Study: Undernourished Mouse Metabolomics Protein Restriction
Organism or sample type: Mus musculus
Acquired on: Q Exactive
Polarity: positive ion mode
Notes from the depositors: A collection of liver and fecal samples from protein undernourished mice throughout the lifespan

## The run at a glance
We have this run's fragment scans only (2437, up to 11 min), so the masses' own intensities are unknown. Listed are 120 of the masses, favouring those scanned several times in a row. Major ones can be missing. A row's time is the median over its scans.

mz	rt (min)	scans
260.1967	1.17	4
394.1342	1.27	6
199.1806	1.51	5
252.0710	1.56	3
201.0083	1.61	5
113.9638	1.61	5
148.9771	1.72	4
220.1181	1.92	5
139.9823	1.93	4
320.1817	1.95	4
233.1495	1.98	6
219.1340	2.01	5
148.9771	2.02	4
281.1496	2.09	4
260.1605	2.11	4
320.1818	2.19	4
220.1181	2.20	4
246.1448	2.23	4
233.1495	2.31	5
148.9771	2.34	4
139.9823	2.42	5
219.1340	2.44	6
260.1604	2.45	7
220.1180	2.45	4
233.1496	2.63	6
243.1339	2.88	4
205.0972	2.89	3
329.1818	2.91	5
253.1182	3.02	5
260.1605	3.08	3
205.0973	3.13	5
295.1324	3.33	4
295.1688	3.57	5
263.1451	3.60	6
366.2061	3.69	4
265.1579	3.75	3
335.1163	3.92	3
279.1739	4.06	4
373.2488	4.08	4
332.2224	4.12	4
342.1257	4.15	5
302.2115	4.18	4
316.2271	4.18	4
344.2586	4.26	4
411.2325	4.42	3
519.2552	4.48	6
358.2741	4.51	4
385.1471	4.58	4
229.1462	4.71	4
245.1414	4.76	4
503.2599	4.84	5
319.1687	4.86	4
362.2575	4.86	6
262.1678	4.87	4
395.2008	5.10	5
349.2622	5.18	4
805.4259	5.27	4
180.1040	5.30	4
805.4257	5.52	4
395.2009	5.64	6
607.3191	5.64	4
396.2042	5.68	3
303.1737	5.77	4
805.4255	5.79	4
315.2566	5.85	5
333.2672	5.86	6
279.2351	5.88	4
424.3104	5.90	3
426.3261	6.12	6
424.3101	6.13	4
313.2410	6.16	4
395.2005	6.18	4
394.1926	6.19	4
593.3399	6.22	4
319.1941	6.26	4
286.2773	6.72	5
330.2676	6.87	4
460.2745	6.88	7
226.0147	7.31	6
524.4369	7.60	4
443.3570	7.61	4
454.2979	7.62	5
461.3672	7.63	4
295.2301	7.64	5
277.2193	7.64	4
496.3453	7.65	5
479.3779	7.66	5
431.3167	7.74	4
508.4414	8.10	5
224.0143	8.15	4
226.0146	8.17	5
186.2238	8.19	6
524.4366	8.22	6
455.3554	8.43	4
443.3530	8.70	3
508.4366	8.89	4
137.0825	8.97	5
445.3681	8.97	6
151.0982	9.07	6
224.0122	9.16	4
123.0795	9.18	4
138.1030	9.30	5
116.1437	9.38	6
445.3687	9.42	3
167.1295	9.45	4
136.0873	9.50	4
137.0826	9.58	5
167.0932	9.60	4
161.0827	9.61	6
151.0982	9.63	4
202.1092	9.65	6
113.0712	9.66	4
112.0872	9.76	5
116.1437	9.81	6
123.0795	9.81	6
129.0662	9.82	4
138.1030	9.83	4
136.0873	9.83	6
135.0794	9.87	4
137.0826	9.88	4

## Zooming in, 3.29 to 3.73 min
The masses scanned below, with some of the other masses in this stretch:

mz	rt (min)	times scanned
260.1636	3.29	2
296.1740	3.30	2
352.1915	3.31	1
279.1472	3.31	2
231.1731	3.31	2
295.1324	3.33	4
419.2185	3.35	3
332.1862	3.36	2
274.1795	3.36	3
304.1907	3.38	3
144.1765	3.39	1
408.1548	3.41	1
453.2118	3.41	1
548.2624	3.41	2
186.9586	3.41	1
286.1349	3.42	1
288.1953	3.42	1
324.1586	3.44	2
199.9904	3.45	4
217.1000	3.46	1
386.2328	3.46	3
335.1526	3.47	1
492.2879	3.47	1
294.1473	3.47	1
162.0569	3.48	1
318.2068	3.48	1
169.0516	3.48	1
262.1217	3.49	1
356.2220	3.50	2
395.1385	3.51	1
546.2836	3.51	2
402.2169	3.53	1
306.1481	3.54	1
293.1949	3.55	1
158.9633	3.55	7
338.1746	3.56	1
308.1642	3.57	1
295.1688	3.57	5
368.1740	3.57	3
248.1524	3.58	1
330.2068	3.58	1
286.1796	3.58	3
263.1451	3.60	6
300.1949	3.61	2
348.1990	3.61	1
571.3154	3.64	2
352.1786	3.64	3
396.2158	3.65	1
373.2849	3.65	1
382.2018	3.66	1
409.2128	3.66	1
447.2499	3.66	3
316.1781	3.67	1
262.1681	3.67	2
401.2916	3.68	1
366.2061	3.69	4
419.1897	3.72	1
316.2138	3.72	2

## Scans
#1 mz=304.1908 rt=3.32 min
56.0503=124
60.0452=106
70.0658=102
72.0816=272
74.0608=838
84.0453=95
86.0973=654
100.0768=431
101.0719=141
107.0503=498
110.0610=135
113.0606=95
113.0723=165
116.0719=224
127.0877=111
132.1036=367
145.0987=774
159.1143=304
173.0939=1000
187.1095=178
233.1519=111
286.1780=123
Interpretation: Small ions: 74.0608 C3H8NO+, 72.0816 C4H10N+, 70.0658 C4H8N+, 60.0452 C2H6NO+. Formula: undetermined. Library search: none.

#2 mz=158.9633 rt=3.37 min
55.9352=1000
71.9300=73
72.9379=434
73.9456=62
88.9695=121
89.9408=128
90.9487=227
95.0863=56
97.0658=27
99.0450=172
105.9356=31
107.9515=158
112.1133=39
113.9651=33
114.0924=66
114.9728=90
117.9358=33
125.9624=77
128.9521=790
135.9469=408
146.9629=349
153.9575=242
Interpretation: Reads as salt cluster ion. Estimated probability 0.80.

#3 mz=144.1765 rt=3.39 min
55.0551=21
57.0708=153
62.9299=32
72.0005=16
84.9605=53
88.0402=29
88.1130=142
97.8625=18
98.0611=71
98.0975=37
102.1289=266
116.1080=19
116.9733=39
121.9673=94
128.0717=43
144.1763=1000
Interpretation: Precursor loses C3H6 to 102.1289, C4H8 to 88.1130. Formula: undetermined. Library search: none.

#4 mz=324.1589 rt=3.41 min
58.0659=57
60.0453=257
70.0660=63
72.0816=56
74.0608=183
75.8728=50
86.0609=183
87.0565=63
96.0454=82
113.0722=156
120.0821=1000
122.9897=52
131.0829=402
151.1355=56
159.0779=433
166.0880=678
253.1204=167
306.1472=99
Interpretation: Best ion formula, uncertain: C12H26N3O5S+. This ion alone may not settle the call.

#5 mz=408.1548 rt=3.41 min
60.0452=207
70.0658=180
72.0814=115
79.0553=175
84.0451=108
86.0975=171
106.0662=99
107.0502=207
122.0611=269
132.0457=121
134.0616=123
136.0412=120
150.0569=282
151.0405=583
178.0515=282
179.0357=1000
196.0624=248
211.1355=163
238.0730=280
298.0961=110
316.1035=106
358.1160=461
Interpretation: Best ion formula, uncertain: C20H23N3NaO5+. This ion alone may not settle the call. Estimated probability 0.52.
Assigned peaks:
- 316.1035 = C14H17N2NaO5+•
- 238.0730 = C14H10N2O2+•
- 211.1355 = C15H17N+•
- 196.0624 = C12H8N2O+•
- 84.0451 = C4H6NO+
- 72.0814 = C4H10N+
- 70.0658 = C4H8N+
- 60.0452 = C2H6NO+

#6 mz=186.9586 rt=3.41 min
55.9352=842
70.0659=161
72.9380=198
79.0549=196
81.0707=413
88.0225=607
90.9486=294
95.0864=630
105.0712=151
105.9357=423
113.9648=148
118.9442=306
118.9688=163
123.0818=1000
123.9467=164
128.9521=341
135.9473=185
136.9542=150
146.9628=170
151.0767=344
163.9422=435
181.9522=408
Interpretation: Reads as inorganic or metal-containing ion. Estimated probability 0.80.

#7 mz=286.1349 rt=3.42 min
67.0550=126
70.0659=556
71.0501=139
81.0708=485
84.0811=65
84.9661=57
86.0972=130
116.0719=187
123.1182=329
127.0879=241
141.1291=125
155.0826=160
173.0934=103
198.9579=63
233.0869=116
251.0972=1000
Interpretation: Precursor loses H2O + NH3 to 251.0972. Small ions: 86.0972 C5H12N+, 84.0811 C5H10N+, 70.0659 C4H8N+. Possible markers: 70.0659 (proline immonium). Formula: undetermined. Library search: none.

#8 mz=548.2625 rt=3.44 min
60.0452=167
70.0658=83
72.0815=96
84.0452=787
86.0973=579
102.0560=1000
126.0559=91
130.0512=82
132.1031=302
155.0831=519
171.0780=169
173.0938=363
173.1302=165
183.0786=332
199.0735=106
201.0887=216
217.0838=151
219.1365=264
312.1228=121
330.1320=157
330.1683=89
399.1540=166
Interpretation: Small ions: 72.0815 C4H10N+, 70.0658 C4H8N+, 60.0452 C2H6NO+. Formula: undetermined. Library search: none.

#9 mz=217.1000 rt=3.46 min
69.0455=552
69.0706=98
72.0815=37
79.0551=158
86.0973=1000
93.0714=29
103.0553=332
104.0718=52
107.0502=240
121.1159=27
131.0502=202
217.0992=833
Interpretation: Small ions: 69.0706 C5H9+, 69.0455 C3H5N2+. Formula: undetermined. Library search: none.

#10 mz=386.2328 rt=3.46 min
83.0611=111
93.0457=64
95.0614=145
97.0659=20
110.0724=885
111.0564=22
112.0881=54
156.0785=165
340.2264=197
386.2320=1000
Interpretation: Precursor loses CH2O2 to 340.2264. Small ions: 83.0611 C4H7N2+. Formula: undetermined. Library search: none.

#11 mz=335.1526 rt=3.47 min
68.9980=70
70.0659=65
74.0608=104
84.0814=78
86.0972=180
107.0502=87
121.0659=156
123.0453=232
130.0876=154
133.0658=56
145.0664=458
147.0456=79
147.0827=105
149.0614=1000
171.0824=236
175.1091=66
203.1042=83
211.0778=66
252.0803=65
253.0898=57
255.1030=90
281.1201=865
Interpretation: Precursor loses 3 H2O to 281.1201. Small ions: 86.0972 C5H12N+, 84.0814 C5H10N+, 74.0608 C3H8NO+. Possible markers: 86.0972 (leucine or isoleucine immonium). Formula: undetermined. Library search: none.

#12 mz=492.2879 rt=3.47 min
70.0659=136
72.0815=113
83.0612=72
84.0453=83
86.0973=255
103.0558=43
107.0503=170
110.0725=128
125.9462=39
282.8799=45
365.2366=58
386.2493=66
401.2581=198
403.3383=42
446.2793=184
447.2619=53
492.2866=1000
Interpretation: Small ions: 72.0815 C4H10N+, 70.0659 C4H8N+. Possible markers: 70.0659 (proline immonium). Formula: undetermined. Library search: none.

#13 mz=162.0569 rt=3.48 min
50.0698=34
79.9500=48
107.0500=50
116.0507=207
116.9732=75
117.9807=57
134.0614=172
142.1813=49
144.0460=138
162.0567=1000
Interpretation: Precursor loses H2O to 144.0460, CO to 134.0614, CH2O2 to 116.0507. Formula: undetermined. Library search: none.

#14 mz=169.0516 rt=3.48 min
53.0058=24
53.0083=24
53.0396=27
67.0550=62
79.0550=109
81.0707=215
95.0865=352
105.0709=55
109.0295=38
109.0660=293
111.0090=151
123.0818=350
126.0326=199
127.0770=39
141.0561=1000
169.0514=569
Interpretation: Precursor loses CO to 141.0561. Small ions: 81.0707 C6H9+, 79.0550 C6H7+, 67.0550 C5H7+. Formula: undetermined. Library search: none.

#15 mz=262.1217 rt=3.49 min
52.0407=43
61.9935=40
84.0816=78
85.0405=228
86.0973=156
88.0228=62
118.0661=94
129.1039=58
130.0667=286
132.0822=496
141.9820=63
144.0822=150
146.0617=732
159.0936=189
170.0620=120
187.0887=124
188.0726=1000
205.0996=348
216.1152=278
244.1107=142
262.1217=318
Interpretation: Precursor loses H2O to 244.1107, CH2O2 to 216.1152, C2H5NO2 to 187.0887. Formula: undetermined. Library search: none.

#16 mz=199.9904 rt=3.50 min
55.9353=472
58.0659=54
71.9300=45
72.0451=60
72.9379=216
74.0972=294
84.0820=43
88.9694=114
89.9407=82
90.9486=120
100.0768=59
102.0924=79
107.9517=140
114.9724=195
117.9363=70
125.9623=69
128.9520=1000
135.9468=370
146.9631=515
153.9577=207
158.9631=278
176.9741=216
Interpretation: Reads as inorganic or metal-containing ion. Estimated probability 0.80.

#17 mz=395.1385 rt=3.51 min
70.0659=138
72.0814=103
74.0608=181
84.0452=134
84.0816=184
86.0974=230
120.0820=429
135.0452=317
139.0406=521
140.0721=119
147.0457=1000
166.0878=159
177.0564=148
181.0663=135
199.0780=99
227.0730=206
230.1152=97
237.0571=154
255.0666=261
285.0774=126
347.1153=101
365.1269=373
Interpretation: Precursor loses CH2O to 365.1269. Small ions: 74.0608 C3H8NO+, 72.0814 C4H10N+, 70.0659 C4H8N+. Formula: undetermined. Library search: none.

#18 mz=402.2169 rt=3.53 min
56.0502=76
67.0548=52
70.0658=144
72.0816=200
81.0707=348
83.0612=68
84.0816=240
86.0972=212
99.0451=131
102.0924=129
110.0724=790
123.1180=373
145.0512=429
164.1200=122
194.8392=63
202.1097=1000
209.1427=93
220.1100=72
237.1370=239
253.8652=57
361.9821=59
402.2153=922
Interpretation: Small ions: 72.0816 C4H10N+, 70.0658 C4H8N+, 67.0548 C5H7+, 56.0502 C3H6N+. Formula: undetermined. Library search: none.

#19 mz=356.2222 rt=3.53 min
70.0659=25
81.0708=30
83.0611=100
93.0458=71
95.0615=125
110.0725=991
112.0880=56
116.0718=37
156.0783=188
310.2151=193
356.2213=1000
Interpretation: Precursor loses CH2O2 to 310.2151. Small ions: 83.0611 C4H7N2+. Formula: undetermined. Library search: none.

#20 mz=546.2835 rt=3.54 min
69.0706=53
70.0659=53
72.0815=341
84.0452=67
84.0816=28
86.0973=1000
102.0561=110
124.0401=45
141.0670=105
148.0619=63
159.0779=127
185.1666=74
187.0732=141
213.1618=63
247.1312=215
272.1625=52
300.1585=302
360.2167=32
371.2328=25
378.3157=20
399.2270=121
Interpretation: Small ions: 72.0815 C4H10N+, 69.0706 C5H9+. Formula: undetermined. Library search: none.

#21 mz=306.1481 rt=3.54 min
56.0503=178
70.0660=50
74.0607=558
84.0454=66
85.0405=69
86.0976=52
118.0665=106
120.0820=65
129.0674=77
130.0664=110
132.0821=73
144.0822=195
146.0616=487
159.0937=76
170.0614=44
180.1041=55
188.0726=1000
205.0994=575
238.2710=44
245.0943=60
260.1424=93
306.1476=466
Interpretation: Composition C12H24N3O4S+; not identified further. This scan alone may not settle the call.

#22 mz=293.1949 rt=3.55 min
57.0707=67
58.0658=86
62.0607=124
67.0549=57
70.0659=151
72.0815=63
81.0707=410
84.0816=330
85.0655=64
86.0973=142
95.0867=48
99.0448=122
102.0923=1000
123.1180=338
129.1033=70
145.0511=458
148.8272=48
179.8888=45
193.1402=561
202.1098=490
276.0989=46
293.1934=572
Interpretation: Small ions: 85.0655 C5H9O+, 72.0815 C4H10N+, 70.0659 C4H8N+, 67.0549 C5H7+, 62.0607 C2H8NO+, 58.0658 C3H8N+, 57.0707 C4H9+. Possible markers: 70.0659 (proline immonium). Formula: undetermined. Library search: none.

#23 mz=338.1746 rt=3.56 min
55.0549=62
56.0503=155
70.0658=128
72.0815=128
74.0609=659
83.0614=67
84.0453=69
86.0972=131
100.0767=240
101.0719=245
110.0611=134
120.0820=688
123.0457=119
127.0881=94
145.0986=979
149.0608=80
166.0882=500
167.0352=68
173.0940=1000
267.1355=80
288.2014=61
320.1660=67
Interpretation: Best ion formula, uncertain: C13H28N3O5S+. This ion alone may not settle the call.

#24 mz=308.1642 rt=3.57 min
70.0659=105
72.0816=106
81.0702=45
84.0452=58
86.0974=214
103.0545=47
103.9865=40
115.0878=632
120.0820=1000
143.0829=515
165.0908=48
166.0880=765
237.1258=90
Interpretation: Best ion formula, uncertain: C20H22NO2+. This ion alone may not settle the call. Some main peaks are unassigned, so the spectrum may be mixed.

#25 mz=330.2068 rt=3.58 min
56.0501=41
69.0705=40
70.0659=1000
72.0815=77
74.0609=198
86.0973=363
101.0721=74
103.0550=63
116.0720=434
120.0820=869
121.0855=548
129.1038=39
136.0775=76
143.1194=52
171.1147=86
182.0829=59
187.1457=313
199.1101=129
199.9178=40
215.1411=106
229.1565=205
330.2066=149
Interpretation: Best ion formula, uncertain: C20H28NO3+. Estimated probability 0.73.
Assigned peaks:
- 330.2066 = C20H28NO3+ (precursor)
- 121.0855 = C5H13O3+
- 103.0550 = C8H7+
- 86.0973 = C5H12N+
- 74.0609 = C3H8NO+
- 72.0815 = C4H10N+
- 70.0659 = C4H8N+
- 69.0705 = C5H9+
- 56.0501 = C3H6N+

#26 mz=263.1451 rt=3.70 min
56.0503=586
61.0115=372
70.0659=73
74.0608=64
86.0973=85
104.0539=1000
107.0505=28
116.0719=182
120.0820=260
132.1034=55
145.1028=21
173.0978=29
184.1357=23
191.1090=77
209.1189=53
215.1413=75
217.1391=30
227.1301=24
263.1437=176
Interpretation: Best ion formula, uncertain: C8H19N6O4+. The call may need more than this one scan. Some main peaks are unassigned, so the spectrum may be mixed.

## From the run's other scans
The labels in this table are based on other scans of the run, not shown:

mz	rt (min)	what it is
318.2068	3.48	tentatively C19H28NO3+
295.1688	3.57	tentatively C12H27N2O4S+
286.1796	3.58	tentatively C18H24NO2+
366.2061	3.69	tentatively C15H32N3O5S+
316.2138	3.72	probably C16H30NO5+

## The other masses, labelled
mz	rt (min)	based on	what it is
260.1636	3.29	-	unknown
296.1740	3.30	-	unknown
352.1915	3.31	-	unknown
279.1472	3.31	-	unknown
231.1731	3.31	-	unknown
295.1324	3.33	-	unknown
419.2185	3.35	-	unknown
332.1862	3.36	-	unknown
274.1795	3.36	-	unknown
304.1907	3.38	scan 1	unknown
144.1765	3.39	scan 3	unknown
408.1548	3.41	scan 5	tentatively C20H23N3NaO5+
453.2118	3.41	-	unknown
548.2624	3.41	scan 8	unknown
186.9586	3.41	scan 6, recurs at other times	probably an inorganic or metal-containing ion (perhaps background, or a peak's tail)
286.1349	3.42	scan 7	unknown
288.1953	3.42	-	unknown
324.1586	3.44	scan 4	tentatively C12H26N3O5S+
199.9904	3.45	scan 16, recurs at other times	probably an inorganic or metal-containing ion (perhaps background, or a peak's tail)
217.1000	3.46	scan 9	unknown
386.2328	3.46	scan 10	unknown
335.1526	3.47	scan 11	unknown
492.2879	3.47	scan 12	unknown
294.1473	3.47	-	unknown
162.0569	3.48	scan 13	unknown
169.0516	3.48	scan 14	unknown
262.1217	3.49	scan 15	unknown
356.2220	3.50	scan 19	unknown
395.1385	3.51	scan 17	unknown
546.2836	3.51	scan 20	unknown
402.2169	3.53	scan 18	unknown
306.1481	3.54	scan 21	probably C12H24N3O4S+
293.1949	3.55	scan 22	unknown
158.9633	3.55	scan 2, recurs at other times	probably a salt cluster ion (perhaps background, or a peak's tail)
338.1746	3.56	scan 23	tentatively C13H28N3O5S+
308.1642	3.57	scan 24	tentatively C20H22NO2+ (the spectrum may be mixed)
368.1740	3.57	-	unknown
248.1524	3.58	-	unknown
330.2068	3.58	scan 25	tentatively C20H28NO3+
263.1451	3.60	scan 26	tentatively C8H19N6O4+ (the spectrum may be mixed)
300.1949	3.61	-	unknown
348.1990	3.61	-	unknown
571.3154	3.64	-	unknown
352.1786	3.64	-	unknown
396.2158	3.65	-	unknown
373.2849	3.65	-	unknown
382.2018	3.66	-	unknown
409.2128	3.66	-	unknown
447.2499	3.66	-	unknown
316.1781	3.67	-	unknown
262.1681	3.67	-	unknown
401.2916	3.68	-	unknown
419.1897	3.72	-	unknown